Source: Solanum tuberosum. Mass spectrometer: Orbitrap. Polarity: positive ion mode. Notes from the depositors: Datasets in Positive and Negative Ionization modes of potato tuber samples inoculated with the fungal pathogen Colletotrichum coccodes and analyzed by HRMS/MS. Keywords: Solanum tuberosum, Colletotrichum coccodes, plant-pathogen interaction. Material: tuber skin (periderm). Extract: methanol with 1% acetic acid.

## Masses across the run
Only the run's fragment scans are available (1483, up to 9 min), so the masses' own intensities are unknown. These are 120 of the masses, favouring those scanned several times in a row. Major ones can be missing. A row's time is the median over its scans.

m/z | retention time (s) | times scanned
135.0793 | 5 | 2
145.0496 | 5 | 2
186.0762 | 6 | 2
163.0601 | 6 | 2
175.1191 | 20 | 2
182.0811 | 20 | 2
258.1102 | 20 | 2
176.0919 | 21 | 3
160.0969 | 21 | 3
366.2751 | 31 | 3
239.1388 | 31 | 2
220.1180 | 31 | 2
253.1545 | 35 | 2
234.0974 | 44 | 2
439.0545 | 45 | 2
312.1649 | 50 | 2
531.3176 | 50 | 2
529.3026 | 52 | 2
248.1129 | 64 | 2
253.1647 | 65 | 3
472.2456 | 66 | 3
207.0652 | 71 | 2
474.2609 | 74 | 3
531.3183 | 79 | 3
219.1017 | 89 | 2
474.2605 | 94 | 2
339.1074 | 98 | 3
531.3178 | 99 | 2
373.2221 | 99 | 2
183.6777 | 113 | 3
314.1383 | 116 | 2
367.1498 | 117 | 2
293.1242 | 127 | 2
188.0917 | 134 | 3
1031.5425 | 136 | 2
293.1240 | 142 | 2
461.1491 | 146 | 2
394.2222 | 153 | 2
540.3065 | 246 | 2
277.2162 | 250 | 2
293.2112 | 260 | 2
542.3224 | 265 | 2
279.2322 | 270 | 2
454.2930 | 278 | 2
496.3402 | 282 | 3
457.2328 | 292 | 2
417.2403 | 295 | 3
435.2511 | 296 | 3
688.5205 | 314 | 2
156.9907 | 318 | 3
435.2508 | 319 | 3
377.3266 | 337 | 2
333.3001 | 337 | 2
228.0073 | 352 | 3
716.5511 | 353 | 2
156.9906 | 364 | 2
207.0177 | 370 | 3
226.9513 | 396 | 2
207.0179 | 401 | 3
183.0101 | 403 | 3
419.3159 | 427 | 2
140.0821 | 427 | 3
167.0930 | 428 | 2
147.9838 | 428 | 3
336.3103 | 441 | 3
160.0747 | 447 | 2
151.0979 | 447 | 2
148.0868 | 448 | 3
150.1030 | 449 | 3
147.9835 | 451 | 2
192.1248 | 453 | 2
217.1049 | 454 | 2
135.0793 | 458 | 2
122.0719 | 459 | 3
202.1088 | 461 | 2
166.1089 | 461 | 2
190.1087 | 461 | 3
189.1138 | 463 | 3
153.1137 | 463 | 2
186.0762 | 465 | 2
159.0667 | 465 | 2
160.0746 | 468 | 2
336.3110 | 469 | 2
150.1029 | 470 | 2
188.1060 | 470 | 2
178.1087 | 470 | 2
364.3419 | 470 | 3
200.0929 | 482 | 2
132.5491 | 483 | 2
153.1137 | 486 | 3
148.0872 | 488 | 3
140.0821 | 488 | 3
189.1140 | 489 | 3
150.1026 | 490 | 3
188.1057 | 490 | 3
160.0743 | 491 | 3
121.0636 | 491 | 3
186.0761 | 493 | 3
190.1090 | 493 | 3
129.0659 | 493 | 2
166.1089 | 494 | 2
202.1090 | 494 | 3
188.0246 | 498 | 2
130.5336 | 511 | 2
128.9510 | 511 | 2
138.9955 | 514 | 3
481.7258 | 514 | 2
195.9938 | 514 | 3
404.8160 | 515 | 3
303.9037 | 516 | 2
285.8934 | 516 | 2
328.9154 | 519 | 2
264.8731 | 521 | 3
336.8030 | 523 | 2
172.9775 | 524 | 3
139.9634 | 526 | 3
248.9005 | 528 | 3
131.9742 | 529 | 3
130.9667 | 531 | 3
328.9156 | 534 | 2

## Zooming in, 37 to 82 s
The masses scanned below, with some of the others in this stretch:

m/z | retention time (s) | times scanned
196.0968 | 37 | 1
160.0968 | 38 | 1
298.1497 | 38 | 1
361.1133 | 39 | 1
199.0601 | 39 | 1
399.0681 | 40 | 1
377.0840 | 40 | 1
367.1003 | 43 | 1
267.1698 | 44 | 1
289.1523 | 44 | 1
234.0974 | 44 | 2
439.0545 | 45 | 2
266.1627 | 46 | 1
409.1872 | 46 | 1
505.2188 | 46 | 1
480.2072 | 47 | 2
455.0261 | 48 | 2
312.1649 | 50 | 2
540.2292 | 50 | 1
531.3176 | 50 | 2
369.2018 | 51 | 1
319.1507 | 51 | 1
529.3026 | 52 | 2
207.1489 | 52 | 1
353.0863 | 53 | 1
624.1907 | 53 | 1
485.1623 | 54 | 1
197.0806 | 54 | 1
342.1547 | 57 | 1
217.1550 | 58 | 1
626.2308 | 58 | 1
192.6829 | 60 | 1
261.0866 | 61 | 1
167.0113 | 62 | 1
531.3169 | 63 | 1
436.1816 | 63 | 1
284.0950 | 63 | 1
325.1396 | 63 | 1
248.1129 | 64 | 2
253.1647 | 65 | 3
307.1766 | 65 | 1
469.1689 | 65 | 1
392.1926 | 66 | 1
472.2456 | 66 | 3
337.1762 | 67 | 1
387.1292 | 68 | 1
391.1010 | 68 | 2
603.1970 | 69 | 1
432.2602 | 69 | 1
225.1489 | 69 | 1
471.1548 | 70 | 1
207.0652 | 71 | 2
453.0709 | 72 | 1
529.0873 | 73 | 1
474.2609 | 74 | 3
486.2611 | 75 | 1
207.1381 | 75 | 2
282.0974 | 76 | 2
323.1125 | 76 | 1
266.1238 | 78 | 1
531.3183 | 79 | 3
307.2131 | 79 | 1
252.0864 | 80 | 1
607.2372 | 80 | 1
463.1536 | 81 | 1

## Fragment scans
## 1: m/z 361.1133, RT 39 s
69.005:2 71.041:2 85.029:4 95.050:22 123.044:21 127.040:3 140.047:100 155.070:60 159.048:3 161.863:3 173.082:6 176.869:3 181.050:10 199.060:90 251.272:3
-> C15H21O10+; most likely C15H20O10 as [M+H]+. No structure assigned. Class: Tannins.
Structure candidates for C15H20O10 [M+H]+, most likely first: Benzoic acid + 1O, 2MeO, O-Hex, COc1cc(C(=O)OC2OC(CO)C(O)C(O)C2O)cc(OC)c1O 0.29; Glucosyringic acid, COc1cc(C(=O)O)cc(OC)c1OC1OC(CO)C(O)C(O)C1O 0.13; something else 0.58
Peaks: 199.060 = C9H11O5+; 181.050 = C9H9O4+; 173.082 = C8H13O4+; 155.070 = C8H11O3+; 140.047 = C7H8O3+•; 123.044 = C7H7O2+; 95.050 = C6H7O+

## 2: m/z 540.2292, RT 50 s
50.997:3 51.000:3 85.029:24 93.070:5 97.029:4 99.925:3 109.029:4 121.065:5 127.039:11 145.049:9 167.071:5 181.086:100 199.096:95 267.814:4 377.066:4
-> C22H38NO14+; most likely C22H34O14 as [M+NH4]+. No structure assigned. Class: Prenol lipids.
Structure candidates for C22H34O14 [M+NH4]+, most likely first: CC1CCC2C(C(=O)OC3OC(CO)C(O)C(O)C3O)=COC(OC3OC(CO)C(O)C(O)C3O)C12 0.16; CC1CCC2C(C(=O)O)=COC(OC3OC(COC4OC(CO)C(O)C(O)C4O)C(O)C(O)C3O)C12 0.11; something else 0.73
Peaks: 199.096 = C10H15O4+; 181.086 = C10H13O3+; 167.071 = C9H11O3+; 145.049 = C6H9O4+; 127.039 = C6H7O3+; 121.065 = C8H9O+; 97.029 = C5H5O2+; 93.070 = C7H9+; 85.029 = C4H5O2+

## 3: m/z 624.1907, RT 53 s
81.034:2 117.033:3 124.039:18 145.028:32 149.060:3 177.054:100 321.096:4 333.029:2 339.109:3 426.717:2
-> Ion formula C28H34NO15+; adduct and structure open.
Peaks: 321.096 = C16H17O7+; 177.054 = C10H9O3+; 145.028 = C9H5O2+; 124.039 = C6H6NO2+

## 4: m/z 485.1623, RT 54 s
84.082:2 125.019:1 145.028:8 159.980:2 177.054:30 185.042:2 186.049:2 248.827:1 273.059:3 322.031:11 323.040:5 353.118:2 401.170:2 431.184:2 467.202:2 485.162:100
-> C20H30NaO12+; most likely C20H30O12 as [M+Na]+. No structure assigned. Class: Organooxygen compounds. This ion alone may not settle the call.
Peaks: 485.162 = precursor; 273.059 = C9H14NaO8+; 185.042 = C6H10NaO5+; 177.054 = C10H9O3+; 145.028 = C9H5O2+

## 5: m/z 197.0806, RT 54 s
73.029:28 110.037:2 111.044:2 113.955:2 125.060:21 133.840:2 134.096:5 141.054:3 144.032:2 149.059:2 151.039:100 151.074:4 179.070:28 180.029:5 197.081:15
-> Ion formula C10H13O4+; adduct and structure open.
Peaks: 197.081 = precursor; 179.070 = C10H11O3+ loss of H2O; 151.039 = C8H7O3+ loss of C2H6O; 125.060 = C7H9O2+ loss of C3H4O2; 73.029 = C3H5O2+

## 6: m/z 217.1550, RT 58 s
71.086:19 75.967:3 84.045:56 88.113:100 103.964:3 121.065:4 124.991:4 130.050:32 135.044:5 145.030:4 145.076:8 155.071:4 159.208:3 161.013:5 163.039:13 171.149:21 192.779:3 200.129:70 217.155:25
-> C10H21N2O3+; most likely C10H20N2O3 as [M+H]+. No structure assigned.
Structure candidates for C10H20N2O3 [M+H]+, most likely first: 2-amino-5-oxo-5-(pentylamino)pentanoic acid, CCCCCNC(=O)CCC(N)C(=O)O 0.17; CC(C)CCNC(=O)CCC(N)C(=O)O (in silico) 0.08; 2-amino-5-(2-methylbutylamino)-5-oxopentanoic acid, CCC(C)CNC(=O)CCC(N)C(=O)O (in silico) 0.05; something else 0.70
Peaks: 217.155 = precursor; 200.129 = C10H18NO3+ loss of NH3; 171.149 = C9H19N2O+ loss of CH2O2; 130.050 = C5H8NO3+ loss of C5H13N; 88.113 = C5H14N+; 84.045 = C4H6NO+; 71.086 = C5H11+

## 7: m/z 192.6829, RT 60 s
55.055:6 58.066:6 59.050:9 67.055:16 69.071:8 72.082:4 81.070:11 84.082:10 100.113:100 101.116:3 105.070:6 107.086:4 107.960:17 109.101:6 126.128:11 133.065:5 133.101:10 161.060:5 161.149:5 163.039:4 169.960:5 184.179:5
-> No annotation.

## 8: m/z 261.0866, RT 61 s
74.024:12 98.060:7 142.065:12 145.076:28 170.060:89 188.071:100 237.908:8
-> [M+H]+ of C13H12N2O4, probably O=C(O)C1Cc2c([nH]c3ccccc23)C(C(=O)O)N1.
Structure candidates for C13H12N2O4 [M+H]+, most likely first: O=C(O)C1Cc2c([nH]c3ccccc23)C(C(=O)O)N1 0.73; something else 0.27
Peaks: 188.071 = C11H10NO2+ loss of C2H3NO2; 170.060 = C11H8NO+ loss of C2H5NO3; 145.076 = C9H9N2+; 142.065 = C10H8N+; 98.060 = C5H8NO+; 74.024 = C2H4NO2+

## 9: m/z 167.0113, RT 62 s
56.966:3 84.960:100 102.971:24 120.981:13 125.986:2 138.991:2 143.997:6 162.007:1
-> Reads as inorganic or metal-containing ion.

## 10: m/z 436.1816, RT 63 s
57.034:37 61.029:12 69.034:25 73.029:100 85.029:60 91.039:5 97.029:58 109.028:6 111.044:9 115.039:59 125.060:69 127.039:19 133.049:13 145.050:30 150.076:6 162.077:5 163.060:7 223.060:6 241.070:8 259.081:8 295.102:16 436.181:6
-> Tentatively guaiacol-GX, COc1ccccc1OC1OC(COC2OCC(O)C(O)C2O)C(O)C(O)C1O or a related isomer (C18H26O11, [M+NH4]+).
Structure candidates for C18H26O11 [M+NH4]+, most likely first: guaiacol-GX, COc1ccccc1OC1OC(COC2OCC(O)C(O)C2O)C(O)C(O)C1O 0.26; something else 0.74
Peaks: 436.181 = precursor; 295.102 = C11H19O9+; 259.081 = C11H15O7+; 241.070 = C11H13O6+; 223.060 = C11H11O5+; 163.060 = C6H11O5+; 162.077 = C6H12NO4+; 150.076 = C5H12NO4+; 145.050 = C6H9O4+; 133.049 = C5H9O4+; 127.039 = C6H7O3+; 125.060 = C7H9O2+; 115.039 = C5H7O3+; 111.044 = C6H7O2+; 109.028 = C6H5O2+; 97.029 = C5H5O2+; 91.039 = C3H7O3+; 85.029 = C4H5O2+; 73.029 = C3H5O2+; 69.034 = C4H5O+; 61.029 = C2H5O2+; 57.034 = C3H5O+

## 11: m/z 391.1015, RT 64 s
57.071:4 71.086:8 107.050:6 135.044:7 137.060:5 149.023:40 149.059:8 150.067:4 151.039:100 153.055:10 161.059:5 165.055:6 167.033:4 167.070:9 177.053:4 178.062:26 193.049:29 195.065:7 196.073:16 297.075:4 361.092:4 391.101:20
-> Best ion formula, uncertain: C19H19O9+.
Peaks: 391.101 = precursor; 361.092 = C18H17O8+ loss of CH2O; 297.075 = C17H13O5+ loss of C2H6O4; 196.073 = C10H12O4+•; 193.049 = C10H9O4+; 178.062 = C10H10O3+•; 167.070 = C9H11O3+; 165.055 = C9H9O3+; 161.059 = C10H9O2+; 153.055 = C8H9O3+; 151.039 = C8H7O3+; 149.059 = C9H9O2+; 149.023 = C8H5O3+; 137.060 = C8H9O2+; 135.044 = C8H7O2+; 107.050 = C7H7O+; 71.086 = C5H11+; 57.071 = C4H9+

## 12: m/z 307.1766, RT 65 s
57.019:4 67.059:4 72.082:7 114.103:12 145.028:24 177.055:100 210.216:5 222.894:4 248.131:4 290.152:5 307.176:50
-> [M+H]+ of C15H22N4O3, probably Feruloyl agmatine, COc1cc(C=CC(=O)NCCCCNC(=N)N)ccc1O.
Structure candidates for C15H22N4O3 [M+H]+, most likely first: Feruloyl agmatine, COc1cc(C=CC(=O)NCCCCNC(=N)N)ccc1O 0.76; something else 0.24
Peaks: 307.176 = precursor; 290.152 = C15H20N3O3+ loss of NH3; 177.055 = C10H9O3+ feruloyl acylium; 145.028 = C9H5O2+; 114.103 = C5H12N3+ (*CCCCNC(=N)N); 72.082 = C4H10N+

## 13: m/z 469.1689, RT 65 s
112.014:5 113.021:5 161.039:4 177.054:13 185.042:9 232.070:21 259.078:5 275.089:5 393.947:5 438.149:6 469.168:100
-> Tentatively COc1cc(C=CCO)cc(OC)c1OC(CO)COC1OC(CO)C(O)C(O)C1O or a related isomer (C20H30O11, [M+Na]+). A better scan would help confirm this.
Peaks: 469.168 = precursor; 275.089 = C13H16NaO5+; 232.070 = C11H13NaO4+•; 185.042 = C6H10NaO5+; 177.054 = C10H9O3+; 113.021 = C3H6NaO3+

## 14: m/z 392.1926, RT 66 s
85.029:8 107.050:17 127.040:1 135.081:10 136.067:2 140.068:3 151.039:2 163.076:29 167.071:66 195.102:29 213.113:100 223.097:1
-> Tentatively Dihydrosyringin, COc1cc(CCCO)cc(OC)c1OC1OC(CO)C(O)C(O)C1O or a related isomer (C17H26O9, [M+NH4]+).
Peaks: 213.113 = C11H17O4+; 195.102 = C11H15O3+; 167.071 = C9H11O3+; 163.076 = C10H11O2+; 135.081 = C9H11O+; 107.050 = C7H7O+; 85.029 = C4H5O2+

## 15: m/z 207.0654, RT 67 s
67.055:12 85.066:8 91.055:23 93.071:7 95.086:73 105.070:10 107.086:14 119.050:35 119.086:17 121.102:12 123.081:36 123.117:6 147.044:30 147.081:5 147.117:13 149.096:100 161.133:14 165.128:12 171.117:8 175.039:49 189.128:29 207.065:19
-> Ion formula C11H11O4+; adduct and structure open.

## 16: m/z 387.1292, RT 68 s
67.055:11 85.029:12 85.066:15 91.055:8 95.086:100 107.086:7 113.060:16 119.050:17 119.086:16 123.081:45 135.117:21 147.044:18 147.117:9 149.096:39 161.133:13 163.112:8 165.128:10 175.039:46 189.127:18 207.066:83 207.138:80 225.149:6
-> Tentatively Sinapoylhexoside, COc1cc(C=CC(=O)OC2OC(CO)C(O)C(O)C2O)cc(OC)c1O or a related isomer (C17H22O10, [M+H]+).
Peaks: 225.149 = C13H21O3+; 207.138 = C13H19O2+; 207.066 = C11H11O4+; 189.127 = C13H17O+; 175.039 = C10H7O3+; 165.128 = C11H17O+; 163.112 = C11H15O+; 161.133 = C12H17+; 149.096 = C10H13O+; 147.117 = C11H15+; 147.044 = C9H7O2+; 135.117 = C10H15+; 123.081 = C8H11O+; 119.086 = C9H11+; 119.050 = C8H7O+; 113.060 = C6H9O2+; 107.086 = C8H11+; 95.086 = C7H11+; 91.055 = C7H7+; 85.066 = C5H9O+; 85.029 = C4H5O2+; 67.055 = C5H7+

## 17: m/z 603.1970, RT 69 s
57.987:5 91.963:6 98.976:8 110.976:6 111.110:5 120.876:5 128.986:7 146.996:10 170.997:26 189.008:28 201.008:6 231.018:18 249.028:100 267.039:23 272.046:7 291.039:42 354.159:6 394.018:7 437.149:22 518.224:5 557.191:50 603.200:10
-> Formula candidates: C24H35N4O12S+, score 0.36. Precursor loses CH2O2 to 557.191.

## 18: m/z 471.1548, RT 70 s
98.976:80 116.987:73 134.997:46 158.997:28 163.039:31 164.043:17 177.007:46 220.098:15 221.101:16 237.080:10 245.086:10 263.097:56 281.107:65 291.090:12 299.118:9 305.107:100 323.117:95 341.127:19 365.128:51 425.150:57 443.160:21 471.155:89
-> Precursor loses CO to 443.160, CH2O2 to 425.150, C6H12O6 to 291.090.

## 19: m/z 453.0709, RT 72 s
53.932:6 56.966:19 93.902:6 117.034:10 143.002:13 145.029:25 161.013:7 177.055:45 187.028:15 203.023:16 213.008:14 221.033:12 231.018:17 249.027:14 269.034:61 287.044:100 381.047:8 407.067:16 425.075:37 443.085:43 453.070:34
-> Reads as calcium adduct ion (CaC18H21O11+).

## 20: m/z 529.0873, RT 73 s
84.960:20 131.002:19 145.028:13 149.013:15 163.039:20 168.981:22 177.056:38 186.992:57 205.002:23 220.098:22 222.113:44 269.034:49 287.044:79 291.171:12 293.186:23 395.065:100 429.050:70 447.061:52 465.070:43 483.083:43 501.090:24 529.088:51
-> Precursor loses CH2O2 to 483.083.

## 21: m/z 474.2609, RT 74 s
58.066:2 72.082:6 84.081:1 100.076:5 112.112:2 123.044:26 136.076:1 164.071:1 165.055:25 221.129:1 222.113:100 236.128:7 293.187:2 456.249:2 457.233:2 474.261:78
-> [M+H]+ of C25H35N3O6, probably Di-dihydrocaffeoyl spermidine, O=C(CCc1ccc(O)c(O)c1)NCCCCNCCCNC(=O)CCc1ccc(O)c(O)c1. Class: Phenols.
Structure candidates for C25H35N3O6 [M+H]+, most likely first: Di-dihydrocaffeoyl spermidine, O=C(CCc1ccc(O)c(O)c1)NCCCCNCCCNC(=O)CCc1ccc(O)c(O)c1 0.82; NCCCCN(CCCNC(=O)CCc1ccc(O)c(O)c1)C(=O)CCc1ccc(O)c(O)c1 0.06; NCCCNCCCCN(C(=O)CCc1ccc(O)c(O)c1)C(=O)CCc1ccc(O)c(O)c1 0.03; NCCCN(CCCCNC(=O)CCc1ccc(O)c(O)c1)C(=O)CCc1ccc(O)c(O)c1 0.03; something else 0.06
Peaks: 474.261 = precursor; 236.128 = C13H18NO3+ (*CCCCNC(=O)CCc1ccc(O)c(O)c1); 222.113 = C12H16NO3+ (*CCCNC(=O)CCc1ccc(O)c(O)c1); 165.055 = C9H9O3+ (*C(=O)CCc1ccc(O)c(O)c1); 123.044 = C7H7O2+ (*Cc1ccc(O)c(O)c1); 100.076 = C5H10NO+; 72.082 = C4H10N+

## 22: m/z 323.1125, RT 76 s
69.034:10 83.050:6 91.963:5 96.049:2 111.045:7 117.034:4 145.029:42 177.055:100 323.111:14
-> Tentatively COc1cc(C=CC(=O)OC2C(C)OC(O)C(O)C2O)ccc1O or a related isomer (C16H20O8, [M+H-H2O]+). Class: Cinnamic acids and derivatives.
Structure candidates for C16H20O8 [M+H-H2O]+, most likely first: COc1cc(C=CC(=O)OC2C(C)OC(O)C(O)C2O)ccc1O 0.40; COc1cc(C=CC(=O)OC2C(O)C(C)OC(O)C2O)ccc1O 0.06; COc1cc(C=CC(=O)OC2C(O)OC(C)C(O)C2O)ccc1O 0.06; something else 0.48
Peaks: 323.111 = precursor; 177.055 = C10H9O3+; 145.029 = C9H5O2+; 117.034 = C8H5O+; 111.045 = C6H7O2+; 83.050 = C5H7O+; 69.034 = C4H5O+

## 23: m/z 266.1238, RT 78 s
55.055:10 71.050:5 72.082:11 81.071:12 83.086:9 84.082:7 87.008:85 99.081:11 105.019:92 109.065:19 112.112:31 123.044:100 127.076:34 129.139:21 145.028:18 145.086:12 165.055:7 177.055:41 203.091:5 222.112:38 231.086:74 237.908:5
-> Best ion formula, uncertain: C10H20NO7+.
Peaks: 231.086 = C10H15O6+ loss of H2O + NH3; 203.091 = C9H15O5+ loss of CH5NO2; 177.055 = C10H9O3+; 165.055 = C9H9O3+; 145.086 = C7H13O3+; 145.028 = C9H5O2+; 127.076 = C7H11O2+; 123.044 = C7H7O2+; 109.065 = C7H9O+; 105.019 = C3H5O4+; 99.081 = C6H11O+; 87.008 = C3H3O3+; 83.086 = C6H11+; 81.071 = C6H9+; 71.050 = C4H7O+; 55.055 = C4H7+

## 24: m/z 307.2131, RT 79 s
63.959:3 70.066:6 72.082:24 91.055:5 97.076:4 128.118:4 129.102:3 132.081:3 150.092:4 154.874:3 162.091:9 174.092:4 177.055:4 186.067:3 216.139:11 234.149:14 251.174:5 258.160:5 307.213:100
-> Formula candidates: C16H27N4O2+, score 0.65. If C16H27N4O2+: fragments: 258.160 C15H20N3O+, 234.149 C14H20NO2+, 216.139 C14H18NO+, 174.092 C11H12NO+, 162.091 C10H12NO+, 150.092 C9H12NO+, 132.081 C9H10N+, 129.102 C6H13N2O+, 128.118 C6H14N3+, 97.076 C5H9N2+, 91.055 C7H7+, 72.082 C4H10N+, 70.066 C4H8N+.

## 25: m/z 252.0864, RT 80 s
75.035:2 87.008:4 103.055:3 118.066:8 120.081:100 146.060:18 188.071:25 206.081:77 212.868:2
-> [M+H]+ of C12H13NO5, probably n-carboxyacetyl-d-phenylalanine, O=C(O)CC(=O)NC(Cc1ccccc1)C(=O)O.
Structure candidates for C12H13NO5 [M+H]+, most likely first: n-carboxyacetyl-d-phenylalanine, O=C(O)CC(=O)NC(Cc1ccccc1)C(=O)O 0.75; something else 0.25
Peaks: 206.081 = C11H12NO3+ loss of CH2O2; 188.071 = C11H10NO2+ loss of CH2O2 + H2O; 146.060 = C9H8NO+; 120.081 = C8H10N+ phenylalanine immonium; 118.066 = C8H8N+

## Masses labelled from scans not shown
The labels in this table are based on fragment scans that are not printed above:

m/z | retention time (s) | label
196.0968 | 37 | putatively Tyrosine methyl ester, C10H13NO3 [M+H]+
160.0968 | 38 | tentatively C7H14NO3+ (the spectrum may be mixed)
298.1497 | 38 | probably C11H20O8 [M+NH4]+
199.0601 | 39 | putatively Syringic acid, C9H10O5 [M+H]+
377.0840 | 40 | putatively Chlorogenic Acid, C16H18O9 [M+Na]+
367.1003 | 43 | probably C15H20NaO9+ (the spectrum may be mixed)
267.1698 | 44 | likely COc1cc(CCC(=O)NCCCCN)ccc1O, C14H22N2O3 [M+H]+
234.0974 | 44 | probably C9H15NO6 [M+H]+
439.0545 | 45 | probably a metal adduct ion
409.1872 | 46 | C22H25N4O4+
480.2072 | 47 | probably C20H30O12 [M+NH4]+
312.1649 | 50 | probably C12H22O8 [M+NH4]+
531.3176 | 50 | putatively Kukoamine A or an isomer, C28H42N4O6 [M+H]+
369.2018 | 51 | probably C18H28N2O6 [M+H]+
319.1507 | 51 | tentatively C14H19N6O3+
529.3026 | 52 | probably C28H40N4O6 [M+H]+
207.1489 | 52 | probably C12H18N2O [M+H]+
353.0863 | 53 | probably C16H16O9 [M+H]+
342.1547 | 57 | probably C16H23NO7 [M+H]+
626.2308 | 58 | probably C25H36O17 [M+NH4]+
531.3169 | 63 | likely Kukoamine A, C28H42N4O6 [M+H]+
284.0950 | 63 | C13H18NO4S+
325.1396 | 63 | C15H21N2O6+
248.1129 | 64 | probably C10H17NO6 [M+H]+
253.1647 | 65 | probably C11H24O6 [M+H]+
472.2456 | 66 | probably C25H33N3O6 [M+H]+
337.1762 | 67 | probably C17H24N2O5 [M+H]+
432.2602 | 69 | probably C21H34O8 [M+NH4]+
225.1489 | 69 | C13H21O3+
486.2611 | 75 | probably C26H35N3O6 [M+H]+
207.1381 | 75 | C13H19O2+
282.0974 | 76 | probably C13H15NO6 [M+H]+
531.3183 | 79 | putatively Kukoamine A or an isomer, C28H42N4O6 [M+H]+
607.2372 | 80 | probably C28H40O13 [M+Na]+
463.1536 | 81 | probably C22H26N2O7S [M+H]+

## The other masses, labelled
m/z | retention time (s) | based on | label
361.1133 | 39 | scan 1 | probably C15H20O10 [M+H]+
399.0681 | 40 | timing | probably [M+K]+ of the molecule that gives 361.1133 (C15H20O10)
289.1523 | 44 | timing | probably [M+Na]+ of the molecule that gives 267.1698 (likely COc1cc(CCC(=O)NCCCCN)ccc1O)
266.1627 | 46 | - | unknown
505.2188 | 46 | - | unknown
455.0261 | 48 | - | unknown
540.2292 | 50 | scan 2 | probably C22H34O14 [M+NH4]+
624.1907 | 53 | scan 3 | C28H34NO15+
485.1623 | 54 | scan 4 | probably C20H30O12 [M+Na]+
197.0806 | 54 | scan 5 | C10H13O4+
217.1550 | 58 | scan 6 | probably C10H20N2O3 [M+H]+
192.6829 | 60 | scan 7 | unknown
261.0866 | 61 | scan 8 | likely O=C(O)C1Cc2c([nH]c3ccccc23)C(C(=O)O)N1, C13H12N2O4 [M+H]+
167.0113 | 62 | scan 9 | probably an inorganic or metal-containing ion
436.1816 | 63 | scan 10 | tentatively guaiacol-GX or an isomer, C18H26O11 [M+NH4]+
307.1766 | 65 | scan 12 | likely Feruloyl agmatine, C15H22N4O3 [M+H]+
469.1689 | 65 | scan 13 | tentatively COc1cc(C=CCO)cc(OC)c1OC(CO)COC1OC(CO)C(O)C(O)C1O or an isomer, C20H30O11 [M+Na]+
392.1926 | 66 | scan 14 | tentatively Dihydrosyringin or an isomer, C17H26O9 [M+NH4]+
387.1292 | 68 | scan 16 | tentatively Sinapoylhexoside or an isomer, C17H22O10 [M+H]+
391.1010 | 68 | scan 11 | tentatively C19H19O9+
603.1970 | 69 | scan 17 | unknown
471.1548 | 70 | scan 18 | unknown
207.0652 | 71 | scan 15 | probably C11H11O4+
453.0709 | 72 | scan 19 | probably a calcium adduct ion
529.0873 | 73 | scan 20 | unknown
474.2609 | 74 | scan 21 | likely Di-dihydrocaffeoyl spermidine, C25H35N3O6 [M+H]+
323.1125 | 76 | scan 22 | tentatively COc1cc(C=CC(=O)OC2C(C)OC(O)C(O)C2O)ccc1O or an isomer, C16H20O8 [M+H-H2O]+
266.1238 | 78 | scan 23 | tentatively C10H20NO7+
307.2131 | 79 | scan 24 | unknown
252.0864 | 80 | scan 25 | likely n-carboxyacetyl-d-phenylalanine, C12H13NO5 [M+H]+

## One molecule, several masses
- At 39 s, 2 masses probably come from one molecule, C15H20O10: 361.1133 [M+H]+ and 399.0681 [M+K]+.
- At 44 s, 2 masses probably come from one molecule, likely COc1cc(CCC(=O)NCCCCN)ccc1O (C14H22N2O3): 267.1698 [M+H]+ and 289.1523 [M+Na]+.